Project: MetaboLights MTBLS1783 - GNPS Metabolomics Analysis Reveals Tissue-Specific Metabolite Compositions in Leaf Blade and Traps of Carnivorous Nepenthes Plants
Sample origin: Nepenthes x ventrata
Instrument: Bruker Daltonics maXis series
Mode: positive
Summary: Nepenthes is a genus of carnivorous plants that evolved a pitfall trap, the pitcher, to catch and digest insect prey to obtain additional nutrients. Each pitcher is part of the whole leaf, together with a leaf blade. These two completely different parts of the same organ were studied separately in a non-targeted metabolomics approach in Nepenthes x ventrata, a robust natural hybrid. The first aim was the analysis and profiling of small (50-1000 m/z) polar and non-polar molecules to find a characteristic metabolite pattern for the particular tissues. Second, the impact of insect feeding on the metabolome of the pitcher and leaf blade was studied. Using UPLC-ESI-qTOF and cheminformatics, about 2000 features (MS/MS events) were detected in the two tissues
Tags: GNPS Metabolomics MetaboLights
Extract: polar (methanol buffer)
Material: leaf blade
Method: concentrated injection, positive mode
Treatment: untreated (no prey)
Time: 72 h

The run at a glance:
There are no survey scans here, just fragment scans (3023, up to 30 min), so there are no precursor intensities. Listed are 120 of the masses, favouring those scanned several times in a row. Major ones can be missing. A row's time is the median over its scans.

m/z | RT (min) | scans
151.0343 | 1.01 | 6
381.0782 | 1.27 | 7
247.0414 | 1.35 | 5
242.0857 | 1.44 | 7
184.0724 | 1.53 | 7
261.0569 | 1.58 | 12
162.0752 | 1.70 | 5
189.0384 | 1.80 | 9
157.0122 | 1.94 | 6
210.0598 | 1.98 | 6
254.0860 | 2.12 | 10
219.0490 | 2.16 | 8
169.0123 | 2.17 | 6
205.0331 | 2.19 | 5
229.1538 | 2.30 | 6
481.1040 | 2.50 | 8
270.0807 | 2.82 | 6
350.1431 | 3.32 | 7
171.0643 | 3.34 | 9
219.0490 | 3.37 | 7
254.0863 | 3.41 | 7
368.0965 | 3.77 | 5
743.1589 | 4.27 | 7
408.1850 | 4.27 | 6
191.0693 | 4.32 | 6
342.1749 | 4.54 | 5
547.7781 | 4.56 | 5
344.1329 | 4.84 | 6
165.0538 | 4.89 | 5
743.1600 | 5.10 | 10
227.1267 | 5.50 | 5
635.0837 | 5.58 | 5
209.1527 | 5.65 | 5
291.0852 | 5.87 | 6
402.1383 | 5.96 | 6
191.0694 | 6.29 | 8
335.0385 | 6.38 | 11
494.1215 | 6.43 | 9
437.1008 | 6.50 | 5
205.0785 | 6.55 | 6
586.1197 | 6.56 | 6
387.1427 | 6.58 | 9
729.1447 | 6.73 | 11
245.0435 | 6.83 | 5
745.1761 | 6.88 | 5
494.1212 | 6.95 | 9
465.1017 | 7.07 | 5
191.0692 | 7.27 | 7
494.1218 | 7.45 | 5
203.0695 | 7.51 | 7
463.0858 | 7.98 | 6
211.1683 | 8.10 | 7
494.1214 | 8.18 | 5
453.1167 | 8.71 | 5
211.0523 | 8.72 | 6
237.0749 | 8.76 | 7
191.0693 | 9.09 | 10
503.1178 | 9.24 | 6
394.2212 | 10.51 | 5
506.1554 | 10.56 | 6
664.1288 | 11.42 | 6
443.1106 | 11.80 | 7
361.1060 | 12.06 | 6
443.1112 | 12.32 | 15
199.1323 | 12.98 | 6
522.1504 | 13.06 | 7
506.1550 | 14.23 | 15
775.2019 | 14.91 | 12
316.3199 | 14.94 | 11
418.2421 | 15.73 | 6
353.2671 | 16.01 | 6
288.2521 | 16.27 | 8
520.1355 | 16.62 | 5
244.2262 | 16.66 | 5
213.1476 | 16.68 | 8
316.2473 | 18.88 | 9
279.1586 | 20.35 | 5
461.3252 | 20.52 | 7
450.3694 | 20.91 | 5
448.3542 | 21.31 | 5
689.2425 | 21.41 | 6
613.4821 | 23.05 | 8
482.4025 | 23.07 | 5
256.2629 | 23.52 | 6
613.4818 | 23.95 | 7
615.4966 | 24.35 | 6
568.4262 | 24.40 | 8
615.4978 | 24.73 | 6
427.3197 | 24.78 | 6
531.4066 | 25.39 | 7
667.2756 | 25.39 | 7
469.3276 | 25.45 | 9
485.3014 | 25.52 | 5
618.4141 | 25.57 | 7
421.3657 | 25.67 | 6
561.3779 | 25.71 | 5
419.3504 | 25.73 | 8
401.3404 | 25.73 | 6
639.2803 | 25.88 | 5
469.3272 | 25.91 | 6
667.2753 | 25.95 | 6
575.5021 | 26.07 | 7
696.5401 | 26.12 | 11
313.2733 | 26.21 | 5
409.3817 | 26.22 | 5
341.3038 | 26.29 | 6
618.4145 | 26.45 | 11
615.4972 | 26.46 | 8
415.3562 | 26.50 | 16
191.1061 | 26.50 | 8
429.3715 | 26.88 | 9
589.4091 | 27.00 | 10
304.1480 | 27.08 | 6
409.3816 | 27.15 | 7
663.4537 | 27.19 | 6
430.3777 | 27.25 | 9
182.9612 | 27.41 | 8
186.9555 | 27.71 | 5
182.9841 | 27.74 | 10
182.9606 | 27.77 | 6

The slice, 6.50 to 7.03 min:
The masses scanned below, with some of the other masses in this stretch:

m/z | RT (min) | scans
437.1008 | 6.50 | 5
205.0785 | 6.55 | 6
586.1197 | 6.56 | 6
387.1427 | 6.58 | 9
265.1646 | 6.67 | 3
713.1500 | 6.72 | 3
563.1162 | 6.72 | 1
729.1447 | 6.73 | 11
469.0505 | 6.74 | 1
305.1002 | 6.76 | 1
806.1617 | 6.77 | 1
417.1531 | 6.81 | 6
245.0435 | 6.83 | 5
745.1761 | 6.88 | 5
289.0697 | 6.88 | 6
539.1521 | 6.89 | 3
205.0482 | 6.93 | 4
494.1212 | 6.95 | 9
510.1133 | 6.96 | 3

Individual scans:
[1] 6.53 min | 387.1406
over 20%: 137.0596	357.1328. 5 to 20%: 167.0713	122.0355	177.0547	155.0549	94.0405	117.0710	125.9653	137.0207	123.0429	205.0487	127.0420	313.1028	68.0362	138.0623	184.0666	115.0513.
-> Ion C21H23O7+, likely [M+H]+ of C21H22O7; structure open. A better scan would help confirm this.
Peak formulas, by exact mass: 357.1328 = C20H21O6+ (CH2O lost) | 205.0487 = C11H9O4+ | 177.0547 = C10H9O3+ | 155.0549 = C4H11O6+ | 137.0596 = C8H9O2+ | 123.0429 = C7H7O2+ | 122.0355 = C7H6O2+•

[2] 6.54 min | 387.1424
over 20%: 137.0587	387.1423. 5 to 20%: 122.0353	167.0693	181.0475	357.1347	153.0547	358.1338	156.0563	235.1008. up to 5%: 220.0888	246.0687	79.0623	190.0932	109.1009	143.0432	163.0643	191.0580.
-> The ion is C21H23O7+. A better scan would help confirm this.
Peak formulas, by exact mass: 387.1423 = C21H23O7+ (precursor) | 167.0693 = C9H11O3+ | 153.0547 = C8H9O3+ | 137.0587 = C8H9O2+ | 122.0353 = C7H6O2+•

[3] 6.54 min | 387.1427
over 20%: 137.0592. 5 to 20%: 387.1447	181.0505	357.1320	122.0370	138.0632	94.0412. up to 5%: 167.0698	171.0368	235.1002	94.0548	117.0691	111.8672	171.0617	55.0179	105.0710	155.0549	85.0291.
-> Ion C21H23O7+, likely [M+H]+ of C21H22O7; structure open.
Peak formulas, by exact mass: 387.1447 = C21H23O7+ (precursor) | 357.1320 = C20H21O6+ (CH2O lost) | 137.0592 = C8H9O2+

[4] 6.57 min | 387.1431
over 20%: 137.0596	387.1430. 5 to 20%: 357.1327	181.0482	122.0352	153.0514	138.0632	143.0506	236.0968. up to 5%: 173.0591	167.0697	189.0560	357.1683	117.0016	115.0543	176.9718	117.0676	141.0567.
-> Tentative composition C21H23O7+.
Peak formulas, by exact mass: 387.1430 = C21H23O7+ (precursor) | 357.1327 = C20H21O6+ (CH2O lost) | 181.0482 = C9H9O4+ | 173.0591 = C11H9O2+ | 137.0596 = C8H9O2+

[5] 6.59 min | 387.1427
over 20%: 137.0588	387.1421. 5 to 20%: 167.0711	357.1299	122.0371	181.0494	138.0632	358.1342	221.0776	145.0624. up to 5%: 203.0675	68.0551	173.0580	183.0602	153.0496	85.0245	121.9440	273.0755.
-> Ion C21H23O7+, likely [M+H]+ of C21H22O7; structure open. A better scan would help confirm this.
Peak formulas, by exact mass: 387.1421 = C21H23O7+ (precursor) | 181.0494 = C9H9O4+ | 137.0588 = C8H9O2+

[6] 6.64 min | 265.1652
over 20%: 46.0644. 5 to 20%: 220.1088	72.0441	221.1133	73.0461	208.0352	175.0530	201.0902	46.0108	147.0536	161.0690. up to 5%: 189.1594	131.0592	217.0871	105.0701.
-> [M+H]+ of C13H20N4O2, probably 3,3'-(4-Methylbenzene-1,3-diyl)bis(1,1-dimethylurea), Cc1ccc(NC(=O)N(C)C)cc1NC(=O)N(C)C. A better scan would help confirm this.
Ranked candidates for C13H20N4O2 [M+H]+: 0.72 3,3'-(4-Methylbenzene-1,3-diyl)bis(1,1-dimethylurea), Cc1ccc(NC(=O)N(C)C)cc1NC(=O)N(C)C | 0.28 other
Peak formulas, by exact mass: 72.0441 = C3H6NO+ | 46.0644 = C2H8N+

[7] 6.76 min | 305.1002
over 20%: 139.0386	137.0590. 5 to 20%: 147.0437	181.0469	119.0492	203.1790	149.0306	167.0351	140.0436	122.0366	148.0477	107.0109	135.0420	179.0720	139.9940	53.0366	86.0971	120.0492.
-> Ion C16H17O6+, likely [M+H]+ of C16H16O6; structure open.
Ranked candidates for C16H16O6 [M+H]+: 0.24 Meciadanol, COC1Cc2c(O)cc(O)cc2OC1c1ccc(O)c(O)c1 | 0.17 Symplocosidin, COc1cc(C2Oc3cc(O)cc(O)c3CC2O)ccc1O | 0.09 3-Methyl-epicatechin, CC1(O)Cc2c(O)cc(O)cc2OC1c1ccc(O)c(O)c1 | 0.08 4'-O-Methylcatechin, COc1ccc(C2Oc3cc(O)cc(O)c3CC2O)cc1O | 0.07 Cc1c(O)cc(C2Oc3cc(O)cc(O)c3CC2O)cc1O | 0.35 other
Peak formulas, by exact mass: 147.0437 = C9H7O2+ | 139.0386 = C7H7O3+ | 137.0590 = C8H9O2+ | 119.0492 = C8H7O+

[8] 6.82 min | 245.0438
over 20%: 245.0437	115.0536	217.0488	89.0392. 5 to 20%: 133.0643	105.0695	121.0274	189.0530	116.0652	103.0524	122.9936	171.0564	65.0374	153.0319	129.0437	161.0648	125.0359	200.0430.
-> The ion is C13H9O5+. May be an in-source fragment.

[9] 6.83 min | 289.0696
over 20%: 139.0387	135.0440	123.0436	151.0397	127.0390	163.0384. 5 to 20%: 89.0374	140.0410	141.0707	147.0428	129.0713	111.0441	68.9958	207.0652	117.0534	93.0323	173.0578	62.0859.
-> Ion C15H13O6+, likely [M+H]+ of C15H12O6; structure open. A better scan would help confirm this.
Ranked candidates for C15H12O6 [M+H]+: 0.07 2-(3,4-dihydroxyphenyl)-2H-chromene-3,5,7-triol, OC1=Cc2c(O)cc(O)cc2OC1c1ccc(O)c(O)c1 | 0.06 2-(3,4-dihydroxyphenyl)-4H-chromene-4,5,7-triol, Oc1cc(O)c2c(c1)OC(c1ccc(O)c(O)c1)=CC2O | 0.04 O=C1c2cc(O)cc(O)c2OCC1c1ccc(O)c(O)c1 | 0.83 other
Peak formulas, by exact mass: 207.0652 = C11H11O4+ (C4H2O2 lost) | 163.0384 = C9H7O3+ | 147.0428 = C9H7O2+ | 139.0387 = C7H7O3+ | 135.0440 = C8H7O2+ | 127.0390 = C6H7O3+ | 123.0436 = C7H7O2+ | 111.0441 = C6H7O2+ | 93.0323 = C6H5O+ | 89.0374 = C7H5+

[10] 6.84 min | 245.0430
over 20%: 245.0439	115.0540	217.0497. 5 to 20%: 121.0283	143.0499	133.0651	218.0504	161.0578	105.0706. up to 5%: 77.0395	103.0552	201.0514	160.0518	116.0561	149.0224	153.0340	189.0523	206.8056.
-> The ion is C13H9O5+. A better scan would help confirm this.
Ranked candidates for C13H8O5 [M+H]+: 0.15 7,8-Dihydroxy-1-methylnaphtho[2,3-c]furan-4,9-dione, Cc1occ2c1C(=O)c1c(ccc(O)c1O)C2=O | 0.07 Urolithin C, O=c1oc2cc(O)ccc2c2cc(O)c(O)cc12 | 0.07 3,4,8-trihydroxybenzo[c]chromen-6-one, O=c1oc2c(O)c(O)ccc2c2ccc(O)cc12 | 0.05 Naphtho[2,3-c]furan-4,9-dione, 5,8-dihydroxy-1-methyl-, Cc1occ2c1C(=O)c1c(O)ccc(O)c1C2=O | 0.04 urolithin M7, O=c1oc2cc(O)ccc2c2c(O)cc(O)cc12 | 0.62 other
Peak formulas, by exact mass: 245.0439 = C13H9O5+ (precursor) | 217.0497 = C12H9O4+ (CO lost) | 160.0518 = C10H8O2+• | 149.0224 = C8H5O3+ (C5H4O2 lost) | 121.0283 = C7H5O2+ | 115.0540 = C9H7+

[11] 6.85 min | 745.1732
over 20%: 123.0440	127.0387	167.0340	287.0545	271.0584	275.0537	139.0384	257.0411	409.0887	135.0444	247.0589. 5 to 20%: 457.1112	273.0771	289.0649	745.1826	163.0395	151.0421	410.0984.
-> Ion C38H33O16+, likely [M+H]+ of C38H32O16; structure open.
Peak formulas, by exact mass: 745.1826 = C38H33O16+ (precursor) | 457.1112 = C23H21O10+ | 410.0984 = C22H18O8+• | 409.0887 = C22H17O8+ | 287.0545 = C15H11O6+ | 275.0537 = C14H11O6+ | 271.0584 = C15H11O5+ | 247.0589 = C13H11O5+ | 167.0340 = C8H7O4+ | 163.0395 = C9H7O3+ | 139.0384 = C7H7O3+ | 135.0444 = C8H7O2+ | 127.0387 = C6H7O3+ | 123.0440 = C7H7O2+

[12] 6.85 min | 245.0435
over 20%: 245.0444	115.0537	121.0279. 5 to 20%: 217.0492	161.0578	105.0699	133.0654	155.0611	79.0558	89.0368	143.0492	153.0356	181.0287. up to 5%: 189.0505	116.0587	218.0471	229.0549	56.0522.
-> The ion is C13H9O5+. A better scan would help confirm this.
Ranked candidates for C13H8O5 [M+H]+: 0.03 Urolithin C, O=c1oc2cc(O)ccc2c2cc(O)c(O)cc12 | 0.03 3,4,5-Trihydroxy-9H-xanthen-9-one, O=c1c2cccc(O)c2oc2c(O)c(O)ccc12 | 0.03 5-hydroxy-2-(hydroxymethyl)benzo[f][1]benzofuran-4,9-dione, O=C1c2cccc(O)c2C(=O)c2cc(CO)oc21 | 0.03 1,2,5-Trihydroxyxanthone, O=c1c2cccc(O)c2oc2ccc(O)c(O)c12 | 0.88 other
Peak formulas, by exact mass: 245.0444 = C13H9O5+ (precursor) | 217.0492 = C12H9O4+ (CO lost) | 143.0492 = C10H7O+ | 121.0279 = C7H5O2+ | 115.0537 = C9H7+

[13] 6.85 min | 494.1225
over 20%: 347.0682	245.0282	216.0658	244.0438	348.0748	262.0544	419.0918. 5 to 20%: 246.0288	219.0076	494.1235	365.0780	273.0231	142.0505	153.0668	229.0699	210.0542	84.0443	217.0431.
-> Ion C21H24N3O9S+, likely [M+H]+ of C21H23N3O9S; structure open.
Ranked candidates for C21H23N3O9S [M+H]+: 0.50 CC1=C(SCC(NC(=O)CCC(N)C(=O)O)C(=O)NCC(=O)O)C(=O)c2c(O)cccc2C1=O | 0.50 other
Peak formulas, by exact mass: 494.1235 = C21H24N3O9S+ (precursor) | 419.0918 = C19H19N2O7S+ (C2H5NO2 lost) | 365.0780 = C16H17N2O6S+ | 348.0748 = C13H18NO8S+ | 347.0682 = C16H15N2O5S+ | 273.0231 = C10H9O9+ | 262.0544 = C9H12NO8+ | 245.0282 = C9H9O8+ | 244.0438 = C9H10NO7+ | 229.0699 = C10H13O6+ | 217.0431 = C11H9N2OS+ | 216.0658 = C12H10NO3+ | 142.0505 = C6H8NO3+ | 84.0443 = C4H6NO+

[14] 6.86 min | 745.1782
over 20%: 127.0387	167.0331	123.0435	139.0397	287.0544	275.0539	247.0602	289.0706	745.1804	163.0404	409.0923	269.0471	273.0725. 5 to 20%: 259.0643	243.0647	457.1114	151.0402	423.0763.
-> Ion C38H33O16+, likely [M+H]+ of C38H32O16; structure open.
Peak formulas, by exact mass: 745.1804 = C38H33O16+ (precursor) | 457.1114 = C23H21O10+ | 423.0763 = C15H19O14+ | 409.0923 = C22H17O8+ | 289.0706 = C15H13O6+ | 287.0544 = C15H11O6+ | 275.0539 = C14H11O6+ | 259.0643 = C7H15O10+ | 247.0602 = C13H11O5+ | 243.0647 = C14H11O4+ | 167.0331 = C8H7O4+ | 127.0387 = C6H7O3+ | 123.0435 = C7H7O2+

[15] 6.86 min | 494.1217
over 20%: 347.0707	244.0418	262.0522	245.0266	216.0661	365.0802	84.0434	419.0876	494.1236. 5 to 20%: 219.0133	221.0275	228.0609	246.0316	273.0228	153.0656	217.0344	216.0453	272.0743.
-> Ion C21H24N3O9S+, likely [M+H]+ of C21H23N3O9S; structure open.
Ranked candidates for C21H23N3O9S [M+H]+: 0.50 CC1=C(SCC(NC(=O)CCC(N)C(=O)O)C(=O)NCC(=O)O)C(=O)c2c(O)cccc2C1=O | 0.50 other
Peak formulas, by exact mass: 494.1236 = C21H24N3O9S+ (precursor) | 419.0876 = C19H19N2O7S+ (C2H5NO2 lost) | 365.0802 = C16H17N2O6S+ | 273.0228 = C10H9O9+ | 272.0743 = C15H14NO2S+ | 262.0522 = C13H12NO3S+ | 245.0266 = C13H9O3S+ | 228.0609 = C8H10N3O5+ | 219.0133 = C7H7O8+ | 217.0344 = C8H9O7+ | 216.0661 = C12H10NO3+ | 216.0453 = C3H10N3O8+ | 153.0656 = C7H9N2O2+ | 84.0434 = C4H6NO+

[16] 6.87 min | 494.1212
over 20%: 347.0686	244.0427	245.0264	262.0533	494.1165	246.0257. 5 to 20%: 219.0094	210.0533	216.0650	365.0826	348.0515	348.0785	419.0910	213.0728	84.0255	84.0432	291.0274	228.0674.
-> Ion C21H24N3O9S+, likely [M+H]+ of C21H23N3O9S; structure open.
Ranked candidates for C21H23N3O9S [M+H]+: 0.50 CC1=C(SCC(NC(=O)CCC(N)C(=O)O)C(=O)NCC(=O)O)C(=O)c2c(O)cccc2C1=O | 0.50 other
Peak formulas, by exact mass: 494.1165 = C21H24N3O9S+ (precursor) | 419.0910 = C19H19N2O7S+ (C2H5NO2 lost) | 348.0785 = C19H14N3O2S+ | 348.0515 = C16H14NO6S+ | 347.0686 = C16H15N2O5S+ | 291.0274 = C9H11N2O7S+ | 262.0533 = C13H12NO3S+ | 246.0257 = C11H6N2O5+• | 245.0264 = C13H9O3S+ | 244.0427 = C13H10NO2S+ | 213.0728 = C14H13S+ | 210.0533 = C5H12N3O4S+

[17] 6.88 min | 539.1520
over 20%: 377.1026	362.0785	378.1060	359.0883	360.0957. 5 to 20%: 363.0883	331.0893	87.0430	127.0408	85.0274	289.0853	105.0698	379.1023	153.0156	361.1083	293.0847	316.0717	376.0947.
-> Ion C28H27O11+, likely [M+H]+ of C28H26O11; structure open. A better scan would help confirm this.
Peak formulas, by exact mass: 379.1023 = C18H19O9+ | 377.1026 = C22H17O6+ | 362.0785 = C21H14O6+• | 293.0847 = C11H17O9+ | 289.0853 = C19H13O3+ | 105.0698 = C8H9+ | 87.0430 = C4H7O2+ | 85.0274 = C4H5O2+

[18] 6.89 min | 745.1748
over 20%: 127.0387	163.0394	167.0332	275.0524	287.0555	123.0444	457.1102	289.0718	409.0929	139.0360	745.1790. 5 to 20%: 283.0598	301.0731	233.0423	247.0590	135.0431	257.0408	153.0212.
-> Ion C38H33O16+, likely [M+H]+ of C38H32O16; structure open.
Peak formulas, by exact mass: 745.1790 = C38H33O16+ (precursor) | 457.1102 = C23H21O10+ | 409.0929 = C22H17O8+ | 287.0555 = C15H11O6+ | 283.0598 = C16H11O5+ | 247.0590 = C13H11O5+ | 167.0332 = C8H7O4+ | 163.0394 = C9H7O3+ | 135.0431 = C8H7O2+ | 127.0387 = C6H7O3+ | 123.0444 = C7H7O2+

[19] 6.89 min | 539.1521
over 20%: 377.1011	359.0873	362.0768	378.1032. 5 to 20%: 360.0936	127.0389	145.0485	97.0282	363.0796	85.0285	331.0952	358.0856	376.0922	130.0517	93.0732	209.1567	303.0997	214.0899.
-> Ion C28H27O11+, likely [M+H]+ of C28H26O11; structure open. A better scan would help confirm this.
Peak formulas, by exact mass: 377.1011 = C22H17O6+ | 362.0768 = C21H14O6+• | 331.0952 = C21H15O4+ | 303.0997 = C20H15O3+ | 145.0485 = C6H9O4+ | 127.0389 = C6H7O3+ | 97.0282 = C5H5O2+ | 85.0285 = C4H5O2+

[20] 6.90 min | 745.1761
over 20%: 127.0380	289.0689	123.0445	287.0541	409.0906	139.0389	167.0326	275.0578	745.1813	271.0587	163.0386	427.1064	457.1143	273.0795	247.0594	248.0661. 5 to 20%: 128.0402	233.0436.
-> Ion C38H33O16+, likely [M+H]+ of C38H32O16; structure open.
Peak formulas, by exact mass: 745.1813 = C38H33O16+ (precursor) | 457.1143 = C23H21O10+ | 409.0906 = C22H17O8+ | 289.0689 = C15H13O6+ | 287.0541 = C15H11O6+ | 271.0587 = C15H11O5+ | 248.0661 = C13H12O5+• | 247.0594 = C13H11O5+ | 233.0436 = C12H9O5+ | 167.0326 = C8H7O4+ | 163.0386 = C9H7O3+ | 139.0389 = C7H7O3+ | 127.0380 = C6H7O3+ | 123.0445 = C7H7O2+

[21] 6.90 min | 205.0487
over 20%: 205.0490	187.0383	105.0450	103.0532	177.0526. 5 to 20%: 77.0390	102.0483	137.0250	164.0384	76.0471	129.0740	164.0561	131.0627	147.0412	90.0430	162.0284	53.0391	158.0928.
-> The ion is C11H9O4+.

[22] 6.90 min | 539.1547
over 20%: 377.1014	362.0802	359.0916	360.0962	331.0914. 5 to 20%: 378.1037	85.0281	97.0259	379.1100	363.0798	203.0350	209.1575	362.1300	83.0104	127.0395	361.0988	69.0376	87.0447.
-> Tentative composition C28H27O11+. A better scan would help confirm this.

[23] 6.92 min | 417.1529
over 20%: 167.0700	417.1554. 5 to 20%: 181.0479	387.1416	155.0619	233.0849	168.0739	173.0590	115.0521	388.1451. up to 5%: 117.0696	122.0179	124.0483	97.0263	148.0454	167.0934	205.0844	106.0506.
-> Ion C22H25O8+, likely [M+H]+ of C22H24O8; structure open. A better scan would help confirm this.
Peak formulas, by exact mass: 417.1554 = C22H25O8+ (precursor) | 387.1416 = C21H23O7+ (CH2O lost) | 173.0590 = C11H9O2+ | 167.0700 = C9H11O3+ | 117.0696 = C9H9+

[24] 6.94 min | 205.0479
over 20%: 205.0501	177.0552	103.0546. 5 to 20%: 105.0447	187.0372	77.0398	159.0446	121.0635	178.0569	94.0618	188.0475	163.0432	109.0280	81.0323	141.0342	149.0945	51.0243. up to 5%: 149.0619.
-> The ion is C11H9O4+. A better scan would help confirm this.
Peak formulas, by exact mass: 205.0501 = C11H9O4+ (precursor) | 177.0552 = C10H9O3+ (CO lost) | 159.0446 = C10H7O2+ (CH2O2 lost) | 109.0280 = C6H5O2+ (C5H4O2 lost) | 103.0546 = C8H7+

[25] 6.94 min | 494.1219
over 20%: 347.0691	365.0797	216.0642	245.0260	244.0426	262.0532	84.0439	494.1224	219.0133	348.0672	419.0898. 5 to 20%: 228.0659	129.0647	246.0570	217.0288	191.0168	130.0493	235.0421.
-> Ion C21H24N3O9S+, likely [M+H]+ of C21H23N3O9S; structure open. Likely class: Carboxylic acids and derivatives.
Ranked candidates for C21H23N3O9S [M+H]+: 0.50 CC1=C(SCC(NC(=O)CCC(N)C(=O)O)C(=O)NCC(=O)O)C(=O)c2c(O)cccc2C1=O | 0.50 other
Peak formulas, by exact mass: 494.1224 = C21H24N3O9S+ (precursor) | 419.0898 = C19H19N2O7S+ (C2H5NO2 lost) | 365.0797 = C16H17N2O6S+ | 348.0672 = C20H14NO3S+ | 347.0691 = C16H15N2O5S+ | 262.0532 = C13H12NO3S+ | 245.0260 = C13H9O3S+ | 244.0426 = C13H10NO2S+ | 235.0421 = C12H11O3S+ | 219.0133 = C7H7O8+ | 191.0168 = C4H5N3O6+• | 130.0493 = C5H8NO3+ | 129.0647 = C5H9N2O2+ | 84.0439 = C4H6NO+

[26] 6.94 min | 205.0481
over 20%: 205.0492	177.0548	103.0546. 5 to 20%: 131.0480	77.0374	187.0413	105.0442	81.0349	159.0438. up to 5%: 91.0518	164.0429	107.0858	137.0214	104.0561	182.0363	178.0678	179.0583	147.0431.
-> Tentative composition C11H9O4+.
Peak formulas, by exact mass: 205.0492 = C11H9O4+ (precursor) | 177.0548 = C10H9O3+ (CO lost) | 159.0438 = C10H7O2+ (CH2O2 lost) | 147.0431 = C9H7O2+ (C2H2O2 lost) | 131.0480 = C9H7O+ (C2H2O3 lost) | 103.0546 = C8H7+

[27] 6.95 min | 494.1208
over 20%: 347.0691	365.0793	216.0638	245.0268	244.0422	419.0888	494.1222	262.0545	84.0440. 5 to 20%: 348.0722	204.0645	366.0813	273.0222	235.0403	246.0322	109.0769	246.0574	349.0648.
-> Ion C21H24N3O9S+, likely [M+H]+ of C21H23N3O9S; structure open. Likely class: Carboxylic acids and derivatives.
Ranked candidates for C21H23N3O9S [M+H]+: 0.50 CC1=C(SCC(NC(=O)CCC(N)C(=O)O)C(=O)NCC(=O)O)C(=O)c2c(O)cccc2C1=O | 0.50 other
Peak formulas, by exact mass: 494.1222 = C21H24N3O9S+ (precursor) | 419.0888 = C19H19N2O7S+ (C2H5NO2 lost) | 365.0793 = C16H17N2O6S+ | 347.0691 = C16H15N2O5S+ | 262.0545 = C9H12NO8+ | 245.0268 = C13H9O3S+ | 244.0422 = C13H10NO2S+ | 216.0638 = C4H14N3O5S+ | 204.0645 = C11H10NO3+ | 84.0440 = C4H6NO+

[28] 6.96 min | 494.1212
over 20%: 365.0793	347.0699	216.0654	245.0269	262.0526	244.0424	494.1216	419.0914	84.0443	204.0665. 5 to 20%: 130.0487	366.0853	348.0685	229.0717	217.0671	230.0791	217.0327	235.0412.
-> Ion C21H24N3O9S+, likely [M+H]+ of C21H23N3O9S; structure open.
Ranked candidates for C21H23N3O9S [M+H]+: 0.50 CC1=C(SCC(NC(=O)CCC(N)C(=O)O)C(=O)NCC(=O)O)C(=O)c2c(O)cccc2C1=O | 0.50 other
Peak formulas, by exact mass: 494.1216 = C21H24N3O9S+ (precursor) | 419.0914 = C19H19N2O7S+ (C2H5NO2 lost) | 365.0793 = C16H17N2O6S+ | 348.0685 = C20H14NO3S+ | 347.0699 = C16H15N2O5S+ | 262.0526 = C13H12NO3S+ | 245.0269 = C13H9O3S+ | 244.0424 = C13H10NO2S+ | 235.0412 = C12H11O3S+ | 230.0791 = C5H16N3O5S+ | 130.0487 = C5H8NO3+ | 84.0443 = C4H6NO+

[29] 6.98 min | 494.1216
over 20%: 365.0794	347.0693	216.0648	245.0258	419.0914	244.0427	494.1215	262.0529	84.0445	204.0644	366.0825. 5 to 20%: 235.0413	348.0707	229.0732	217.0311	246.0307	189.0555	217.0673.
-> Ion C21H24N3O9S+, likely [M+H]+ of C21H23N3O9S; structure open. Likely class: Carboxylic acids and derivatives.
Ranked candidates for C21H23N3O9S [M+H]+: 0.50 CC1=C(SCC(NC(=O)CCC(N)C(=O)O)C(=O)NCC(=O)O)C(=O)c2c(O)cccc2C1=O | 0.50 other
Peak formulas, by exact mass: 494.1215 = C21H24N3O9S+ (precursor) | 419.0914 = C19H19N2O7S+ (C2H5NO2 lost) | 365.0794 = C16H17N2O6S+ | 347.0693 = C16H15N2O5S+ | 262.0529 = C13H12NO3S+ | 245.0258 = C13H9O3S+ | 244.0427 = C13H10NO2S+ | 235.0413 = C12H11O3S+ | 229.0732 = C7H17O6S+ | 217.0311 = C12H9O2S+ | 204.0644 = C11H10NO3+ | 84.0445 = C4H6NO+

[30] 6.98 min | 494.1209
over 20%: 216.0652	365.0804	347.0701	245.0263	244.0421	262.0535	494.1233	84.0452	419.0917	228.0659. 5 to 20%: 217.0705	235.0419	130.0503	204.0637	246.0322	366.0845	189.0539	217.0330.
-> Tentative composition C21H24N3O9S+.
Ranked candidates for C21H23N3O9S [M+H]+: 0.13 CC1=C(SCC(NC(=O)CCC(N)C(=O)O)C(=O)NCC(=O)O)C(=O)c2c(O)cccc2C1=O | 0.87 other
Peak formulas, by exact mass: 494.1233 = C21H24N3O9S+ (precursor) | 419.0917 = C19H19N2O7S+ (C2H5NO2 lost) | 365.0804 = C16H17N2O6S+ | 347.0701 = C16H15N2O5S+ | 262.0535 = C13H12NO3S+ | 245.0263 = C13H9O3S+ | 244.0421 = C13H10NO2S+ | 235.0419 = C12H11O3S+ | 217.0330 = C8H9O7+ | 189.0539 = C11H9O3+ | 130.0503 = C5H8NO3+ | 84.0452 = C4H6NO+

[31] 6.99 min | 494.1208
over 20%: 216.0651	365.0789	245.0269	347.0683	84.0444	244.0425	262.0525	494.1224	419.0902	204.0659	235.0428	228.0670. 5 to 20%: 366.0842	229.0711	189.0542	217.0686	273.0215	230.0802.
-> Ion C21H24N3O9S+, likely [M+H]+ of C21H23N3O9S; structure open.
Ranked candidates for C21H23N3O9S [M+H]+: 0.50 CC1=C(SCC(NC(=O)CCC(N)C(=O)O)C(=O)NCC(=O)O)C(=O)c2c(O)cccc2C1=O | 0.50 other
Peak formulas, by exact mass: 494.1224 = C21H24N3O9S+ (precursor) | 419.0902 = C19H19N2O7S+ (C2H5NO2 lost) | 365.0789 = C16H17N2O6S+ | 347.0683 = C16H15N2O5S+ | 273.0215 = C14H9O4S+ | 262.0525 = C13H12NO3S+ | 245.0269 = C13H9O3S+ | 244.0425 = C13H10NO2S+ | 229.0711 = C10H13O6+ | 204.0659 = C11H10NO3+ | 189.0542 = C11H9O3+ | 84.0444 = C4H6NO+

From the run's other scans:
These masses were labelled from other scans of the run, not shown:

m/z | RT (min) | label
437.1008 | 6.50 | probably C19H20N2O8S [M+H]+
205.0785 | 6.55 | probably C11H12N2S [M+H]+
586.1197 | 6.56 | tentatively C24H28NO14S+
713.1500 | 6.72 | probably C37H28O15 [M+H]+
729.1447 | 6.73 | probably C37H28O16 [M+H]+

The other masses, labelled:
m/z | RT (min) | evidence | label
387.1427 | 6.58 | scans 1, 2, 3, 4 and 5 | probably C21H22O7 [M+H]+
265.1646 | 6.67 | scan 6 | likely 3,3'-(4-Methylbenzene-1,3-diyl)bis(1,1-dimethylurea), C13H20N4O2 [M+H]+
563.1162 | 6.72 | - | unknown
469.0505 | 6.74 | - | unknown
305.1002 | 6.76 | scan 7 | probably C16H16O6 [M+H]+
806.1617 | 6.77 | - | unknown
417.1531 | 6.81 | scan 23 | probably C22H24O8 [M+H]+
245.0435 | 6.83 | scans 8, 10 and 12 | probably C13H9O5+
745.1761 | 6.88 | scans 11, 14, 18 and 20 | probably C38H32O16 [M+H]+
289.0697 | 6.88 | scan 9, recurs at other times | probably C15H12O6 [M+H]+ (perhaps background, or a peak's tail)
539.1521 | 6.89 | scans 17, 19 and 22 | probably C28H26O11 [M+H]+
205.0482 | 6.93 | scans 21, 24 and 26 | probably C11H9O4+
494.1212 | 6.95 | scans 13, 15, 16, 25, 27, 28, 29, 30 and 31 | probably C21H23N3O9S [M+H]+
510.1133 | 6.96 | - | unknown